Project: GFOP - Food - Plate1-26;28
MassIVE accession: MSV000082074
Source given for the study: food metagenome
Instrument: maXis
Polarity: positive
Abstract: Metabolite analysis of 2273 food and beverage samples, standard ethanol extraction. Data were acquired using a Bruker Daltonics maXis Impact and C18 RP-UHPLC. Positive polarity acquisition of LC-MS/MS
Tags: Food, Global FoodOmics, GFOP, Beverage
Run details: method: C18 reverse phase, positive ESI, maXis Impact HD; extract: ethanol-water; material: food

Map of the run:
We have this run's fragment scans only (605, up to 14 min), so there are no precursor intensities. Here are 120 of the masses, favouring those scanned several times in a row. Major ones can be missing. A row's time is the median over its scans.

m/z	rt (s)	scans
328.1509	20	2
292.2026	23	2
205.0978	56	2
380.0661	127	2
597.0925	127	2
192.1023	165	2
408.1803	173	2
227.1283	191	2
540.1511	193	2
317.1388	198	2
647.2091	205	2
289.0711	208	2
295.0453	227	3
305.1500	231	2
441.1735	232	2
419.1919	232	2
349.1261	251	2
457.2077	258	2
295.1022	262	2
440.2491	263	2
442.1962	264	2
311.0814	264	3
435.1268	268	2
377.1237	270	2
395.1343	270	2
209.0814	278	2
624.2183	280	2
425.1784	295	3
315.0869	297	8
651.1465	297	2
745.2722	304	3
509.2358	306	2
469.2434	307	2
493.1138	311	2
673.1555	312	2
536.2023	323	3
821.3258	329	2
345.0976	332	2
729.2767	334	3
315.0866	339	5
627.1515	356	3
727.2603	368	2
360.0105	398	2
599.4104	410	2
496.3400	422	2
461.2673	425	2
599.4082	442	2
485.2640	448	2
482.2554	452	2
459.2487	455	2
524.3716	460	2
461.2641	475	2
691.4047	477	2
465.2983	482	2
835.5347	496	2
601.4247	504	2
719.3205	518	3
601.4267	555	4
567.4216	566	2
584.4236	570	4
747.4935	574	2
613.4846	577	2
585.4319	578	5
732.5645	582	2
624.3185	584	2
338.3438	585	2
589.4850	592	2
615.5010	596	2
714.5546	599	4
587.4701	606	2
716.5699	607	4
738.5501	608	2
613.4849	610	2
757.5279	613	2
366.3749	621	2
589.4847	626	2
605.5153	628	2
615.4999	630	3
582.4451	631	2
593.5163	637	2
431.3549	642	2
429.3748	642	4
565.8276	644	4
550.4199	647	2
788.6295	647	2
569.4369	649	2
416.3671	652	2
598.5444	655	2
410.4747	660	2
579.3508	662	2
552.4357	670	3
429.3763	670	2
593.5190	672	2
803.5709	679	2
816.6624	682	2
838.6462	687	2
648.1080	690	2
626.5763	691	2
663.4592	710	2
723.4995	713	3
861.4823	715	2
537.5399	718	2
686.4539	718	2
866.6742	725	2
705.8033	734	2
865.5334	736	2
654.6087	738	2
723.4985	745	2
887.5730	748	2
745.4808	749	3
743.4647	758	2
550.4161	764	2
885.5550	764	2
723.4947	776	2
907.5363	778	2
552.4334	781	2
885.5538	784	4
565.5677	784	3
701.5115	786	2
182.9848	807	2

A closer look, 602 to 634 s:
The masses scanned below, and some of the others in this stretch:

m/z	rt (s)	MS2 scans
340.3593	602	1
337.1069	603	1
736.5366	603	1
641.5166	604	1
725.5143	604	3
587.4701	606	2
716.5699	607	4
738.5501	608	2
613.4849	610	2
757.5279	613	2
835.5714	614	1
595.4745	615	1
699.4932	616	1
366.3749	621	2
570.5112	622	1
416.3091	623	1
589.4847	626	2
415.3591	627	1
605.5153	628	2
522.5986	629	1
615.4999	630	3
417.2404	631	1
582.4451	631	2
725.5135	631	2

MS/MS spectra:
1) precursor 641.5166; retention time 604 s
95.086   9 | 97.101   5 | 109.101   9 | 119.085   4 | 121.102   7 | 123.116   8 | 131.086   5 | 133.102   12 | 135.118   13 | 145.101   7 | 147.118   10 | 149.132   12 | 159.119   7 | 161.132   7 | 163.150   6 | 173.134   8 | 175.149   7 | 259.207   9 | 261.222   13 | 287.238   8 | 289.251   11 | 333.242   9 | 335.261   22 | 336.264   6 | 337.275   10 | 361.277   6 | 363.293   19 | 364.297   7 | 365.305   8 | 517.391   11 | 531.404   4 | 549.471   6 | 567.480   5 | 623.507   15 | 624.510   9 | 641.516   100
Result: Ion formula C41H69O5+; adduct and structure open.

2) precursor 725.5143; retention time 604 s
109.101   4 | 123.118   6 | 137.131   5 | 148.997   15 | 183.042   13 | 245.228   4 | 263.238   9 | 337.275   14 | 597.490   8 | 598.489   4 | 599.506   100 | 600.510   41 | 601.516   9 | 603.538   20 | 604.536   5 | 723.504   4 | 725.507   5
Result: [M+H]+ of C41H73O8P; a weak lead is CCCCCC=CCC=CCCCCCCCC(=O)OCC(COP(=O)(O)OCC)OC(=O)CCCCCCCC=CCC=CCCCCC or something close to it. Confidence 0.52. Class: Glycerophospholipids.
Fragment ions: 109.101 C8H13+ | 123.118 C9H15+ | 183.042 C5H12O5P+ | 597.490 C39H65O4+ | 599.506 C39H67O4+

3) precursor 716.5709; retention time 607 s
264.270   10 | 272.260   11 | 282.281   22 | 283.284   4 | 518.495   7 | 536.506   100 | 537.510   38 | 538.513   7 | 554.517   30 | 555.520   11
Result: Ion formula C40H78NO9+; adduct and structure open.

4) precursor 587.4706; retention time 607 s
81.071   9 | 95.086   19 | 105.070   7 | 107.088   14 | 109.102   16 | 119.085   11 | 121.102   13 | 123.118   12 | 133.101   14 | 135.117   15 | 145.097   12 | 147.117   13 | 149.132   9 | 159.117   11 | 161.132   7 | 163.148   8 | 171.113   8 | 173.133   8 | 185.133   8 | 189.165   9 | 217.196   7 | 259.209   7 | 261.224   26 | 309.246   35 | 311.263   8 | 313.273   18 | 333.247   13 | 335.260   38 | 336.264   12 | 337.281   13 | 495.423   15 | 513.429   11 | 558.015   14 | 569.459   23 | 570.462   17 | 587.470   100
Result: Mass differences fit H2O to 569.459. By mass alone: 171.113 C8H15N2O2+, 163.148 C12H19+, 161.132 C12H17+, 159.117 C12H15+, 149.132 C11H17+, 147.117 C11H15+, 145.097 C6H13N2O2+, 135.117 C10H15+, 133.101 C10H13+, 121.102 C9H13+, 119.085 C9H11+, 105.070 C8H9+.

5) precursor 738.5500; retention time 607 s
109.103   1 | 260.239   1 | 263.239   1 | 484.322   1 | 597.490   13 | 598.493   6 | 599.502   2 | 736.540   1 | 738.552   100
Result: Probably HexCer 34:1;O3, C40H77NO9, as [M+Na]+. This ion alone may not settle the call. Confidence 0.85.
Fragment ions: 597.490 C39H65O4+ | 599.502 C37H68NaO4+ | 738.552 C40H77NNaO9+ (precursor)

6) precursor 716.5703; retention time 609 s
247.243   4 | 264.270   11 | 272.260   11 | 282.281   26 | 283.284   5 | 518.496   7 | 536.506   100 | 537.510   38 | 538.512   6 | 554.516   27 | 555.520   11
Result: Comes out with scan 5, and together they fit one molecule, C40H77NO9, as [M+Na]+ there and [M+H]+ here. So this ion is probably C40H78NO9+.

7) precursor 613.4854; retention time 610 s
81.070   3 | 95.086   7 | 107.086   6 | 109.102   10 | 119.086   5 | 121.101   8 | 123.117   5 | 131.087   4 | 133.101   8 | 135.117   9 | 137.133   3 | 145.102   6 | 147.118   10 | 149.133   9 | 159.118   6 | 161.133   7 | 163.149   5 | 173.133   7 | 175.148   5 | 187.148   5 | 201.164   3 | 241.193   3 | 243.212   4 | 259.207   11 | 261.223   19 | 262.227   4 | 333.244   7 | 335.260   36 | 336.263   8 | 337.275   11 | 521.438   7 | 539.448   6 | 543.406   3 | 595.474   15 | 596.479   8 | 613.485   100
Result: Ion formula C39H65O5+; adduct and structure open. Confidence 1.00. Class: Glycerolipids.
Fragment ions: 81.070 C6H9+ | 95.086 C7H11+ | 107.086 C8H11+ | 109.102 C8H13+ | 119.086 C9H11+ | 121.101 C9H13+ | 123.117 C9H15+ | 131.087 C10H11+ | 133.101 C10H13+ | 135.117 C10H15+ | 137.133 C10H17+ | 145.102 C11H13+ | 147.118 C11H15+ | 149.133 C11H17+ | 159.118 C12H15+ | 161.133 C12H17+ | 163.149 C12H19+ | 173.133 C13H17+ | 175.148 C13H19+ | 187.148 C14H19+ | 201.164 C15H21+ | 243.212 C18H27+ | 337.275 C21H37O3+ | 539.448 C36H59O3+ | 543.406 C34H55O5+ | 595.474 C39H63O4+ | 596.479 C39H64O4+• | 613.485 C39H65O5+ (precursor)

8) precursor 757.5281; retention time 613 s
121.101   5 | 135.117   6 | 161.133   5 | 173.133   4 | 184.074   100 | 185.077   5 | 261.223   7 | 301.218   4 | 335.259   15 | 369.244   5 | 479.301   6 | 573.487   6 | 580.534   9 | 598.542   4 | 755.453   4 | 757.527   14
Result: By mass alone: 135.117 C10H15+, 121.101 C9H13+.

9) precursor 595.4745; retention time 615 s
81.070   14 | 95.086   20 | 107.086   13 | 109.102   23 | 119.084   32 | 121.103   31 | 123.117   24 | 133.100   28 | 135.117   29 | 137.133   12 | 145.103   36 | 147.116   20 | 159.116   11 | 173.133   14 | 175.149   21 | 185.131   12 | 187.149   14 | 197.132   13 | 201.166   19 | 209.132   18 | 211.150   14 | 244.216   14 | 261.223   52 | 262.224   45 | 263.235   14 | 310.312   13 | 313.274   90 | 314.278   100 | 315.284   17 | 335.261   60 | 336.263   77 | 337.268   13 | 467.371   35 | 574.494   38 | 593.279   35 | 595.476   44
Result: By mass alone: 173.133 C13H17+, 135.117 C10H15+, 123.117 C9H15+, 107.086 C8H11+, 95.086 C7H11+, 81.070 C6H9+.

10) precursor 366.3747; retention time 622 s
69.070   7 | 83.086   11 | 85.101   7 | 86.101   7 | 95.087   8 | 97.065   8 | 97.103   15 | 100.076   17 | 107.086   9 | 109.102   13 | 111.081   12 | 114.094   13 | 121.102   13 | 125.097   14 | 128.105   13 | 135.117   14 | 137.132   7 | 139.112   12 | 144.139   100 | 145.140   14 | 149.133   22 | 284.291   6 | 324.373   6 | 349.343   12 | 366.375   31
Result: Ion formula C24H48NO+; adduct and structure open. Confidence 0.95.
Fragment ions: 69.070 C5H9+ | 83.086 C6H11+ | 85.101 C6H13+ | 97.065 C6H9O+ | 100.076 C5H10NO+ | 107.086 C8H11+ | 109.102 C8H13+ | 111.081 C7H11O+ | 121.102 C9H13+ | 125.097 C8H13O+ | 135.117 C10H15+ | 137.132 C10H17+ | 139.112 C9H15O+ | 144.139 C8H18NO+ | 149.133 C11H17+ | 366.375 C24H48NO+ (precursor)

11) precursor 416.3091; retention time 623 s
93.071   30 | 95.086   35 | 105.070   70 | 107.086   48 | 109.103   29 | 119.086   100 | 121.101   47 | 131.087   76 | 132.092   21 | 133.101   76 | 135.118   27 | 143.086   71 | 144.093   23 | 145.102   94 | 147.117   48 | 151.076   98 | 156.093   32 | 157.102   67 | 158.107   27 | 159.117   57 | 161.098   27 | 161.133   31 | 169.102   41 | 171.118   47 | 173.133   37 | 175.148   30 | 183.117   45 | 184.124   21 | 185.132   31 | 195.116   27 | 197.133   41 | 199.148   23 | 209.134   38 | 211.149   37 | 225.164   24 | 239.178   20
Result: By mass alone: 173.133 C13H17+, 169.102 C13H13+, 159.117 C12H15+, 157.102 C12H13+, 151.076 C9H11O2+, 147.117 C11H15+, 145.102 C11H13+, 143.086 C11H11+, 133.101 C10H13+, 121.101 C9H13+, 119.086 C9H11+, 107.086 C8H11+, 105.070 C8H9+, 95.086 C7H11+.

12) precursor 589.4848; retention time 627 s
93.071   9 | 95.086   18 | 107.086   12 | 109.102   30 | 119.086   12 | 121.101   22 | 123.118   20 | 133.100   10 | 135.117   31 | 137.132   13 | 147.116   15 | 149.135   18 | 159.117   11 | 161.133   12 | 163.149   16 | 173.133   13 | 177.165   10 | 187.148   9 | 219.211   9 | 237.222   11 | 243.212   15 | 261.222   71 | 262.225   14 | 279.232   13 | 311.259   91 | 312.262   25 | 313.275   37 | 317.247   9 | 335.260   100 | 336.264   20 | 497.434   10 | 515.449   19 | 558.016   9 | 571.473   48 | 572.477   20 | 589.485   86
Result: Ion formula C37H65O5+; adduct and structure open. Confidence 1.00. Class: Glycerolipids.
Fragment ions: 93.071 C7H9+ | 95.086 C7H11+ | 107.086 C8H11+ | 109.102 C8H13+ | 119.086 C9H11+ | 121.101 C9H13+ | 123.118 C9H15+ | 135.117 C10H15+ | 137.132 C10H17+ | 159.117 C12H15+ | 161.133 C12H17+ | 163.149 C12H19+ | 173.133 C13H17+ | 187.148 C14H19+ | 219.211 C16H27+ | 237.222 C16H29O+ | 261.222 C18H29O+ | 279.232 C18H31O2+ | 311.259 C19H35O3+ | 317.247 C21H33O2+ | 497.434 C34H57O2+ | 571.473 C37H63O4+ | 589.485 C37H65O5+ (precursor)

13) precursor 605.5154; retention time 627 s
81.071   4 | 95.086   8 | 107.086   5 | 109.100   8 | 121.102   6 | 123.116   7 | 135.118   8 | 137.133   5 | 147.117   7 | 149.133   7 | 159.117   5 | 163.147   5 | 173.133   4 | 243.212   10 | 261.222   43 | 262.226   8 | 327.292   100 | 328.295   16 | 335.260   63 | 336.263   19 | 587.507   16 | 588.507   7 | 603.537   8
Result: By mass alone: 159.117 C12H15+, 149.133 C11H17+, 147.117 C11H15+, 137.133 C10H17+, 95.086 C7H11+.

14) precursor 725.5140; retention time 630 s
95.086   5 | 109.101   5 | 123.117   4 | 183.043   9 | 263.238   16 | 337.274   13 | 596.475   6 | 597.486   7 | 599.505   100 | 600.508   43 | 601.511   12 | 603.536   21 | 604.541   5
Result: C41H74O8P+; most likely C41H73O8P as [M+H]+. No structure assigned. Confidence 0.98.
Fragment ions: 95.086 C7H11+ | 109.101 C8H13+ | 123.117 C9H15+ | 183.043 C5H12O5P+ | 263.238 C18H31O+ | 337.274 C21H37O3+ | 599.505 C39H67O4+ | 603.536 C39H71O4+

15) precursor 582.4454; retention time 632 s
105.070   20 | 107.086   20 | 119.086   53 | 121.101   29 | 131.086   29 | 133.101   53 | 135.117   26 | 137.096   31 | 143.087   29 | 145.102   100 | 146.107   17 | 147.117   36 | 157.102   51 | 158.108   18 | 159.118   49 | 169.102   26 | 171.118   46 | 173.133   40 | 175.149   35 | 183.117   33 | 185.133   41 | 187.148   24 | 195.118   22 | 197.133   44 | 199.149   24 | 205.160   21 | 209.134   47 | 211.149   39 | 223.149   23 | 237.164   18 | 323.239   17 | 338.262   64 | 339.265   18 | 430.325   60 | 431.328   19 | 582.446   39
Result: By mass alone: 173.133 C13H17+, 171.118 C13H15+, 157.102 C12H13+, 147.117 C11H15+, 145.102 C11H13+, 137.096 C9H13O+, 135.117 C10H15+, 133.101 C10H13+, 131.086 C10H11+, 121.101 C9H13+, 119.086 C9H11+, 105.070 C8H9+.

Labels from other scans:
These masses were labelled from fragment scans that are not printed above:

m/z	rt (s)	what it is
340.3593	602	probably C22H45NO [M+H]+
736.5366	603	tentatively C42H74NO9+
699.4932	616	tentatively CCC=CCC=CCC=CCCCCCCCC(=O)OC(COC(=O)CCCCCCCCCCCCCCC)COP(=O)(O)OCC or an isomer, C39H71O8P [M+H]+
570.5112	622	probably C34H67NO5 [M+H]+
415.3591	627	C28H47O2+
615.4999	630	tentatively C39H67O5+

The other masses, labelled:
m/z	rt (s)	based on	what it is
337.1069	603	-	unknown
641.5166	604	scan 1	probably C41H69O5+
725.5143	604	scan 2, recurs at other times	tentatively CCCCCC=CCC=CCCCCCCCC(=O)OCC(COP(=O)(O)OCC)OC(=O)CCCCCCCC=CCC=CCCCCC or an isomer, C41H73O8P [M+H]+ (perhaps background, or a peak's tail)
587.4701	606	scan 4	unknown
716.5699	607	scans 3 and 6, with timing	probably [M+H]+ of the molecule that gives 738.5501 (likely HexCer 34:1;O3)
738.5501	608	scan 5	likely HexCer 34:1;O3, C40H77NO9 [M+Na]+
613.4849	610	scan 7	C39H65O5+
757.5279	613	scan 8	unknown
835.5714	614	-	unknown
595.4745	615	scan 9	unknown
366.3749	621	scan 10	C24H48NO+
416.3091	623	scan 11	unknown
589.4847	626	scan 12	C37H65O5+
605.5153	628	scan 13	unknown
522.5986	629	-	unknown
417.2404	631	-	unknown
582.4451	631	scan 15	unknown
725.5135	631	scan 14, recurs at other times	probably C41H73O8P [M+H]+ (perhaps background, or a peak's tail)

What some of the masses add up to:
- At 608 s, 2 masses probably come from one molecule, likely HexCer 34:1;O3 (C40H77NO9): 738.5501 [M+Na]+ and 716.5699 [M+H]+.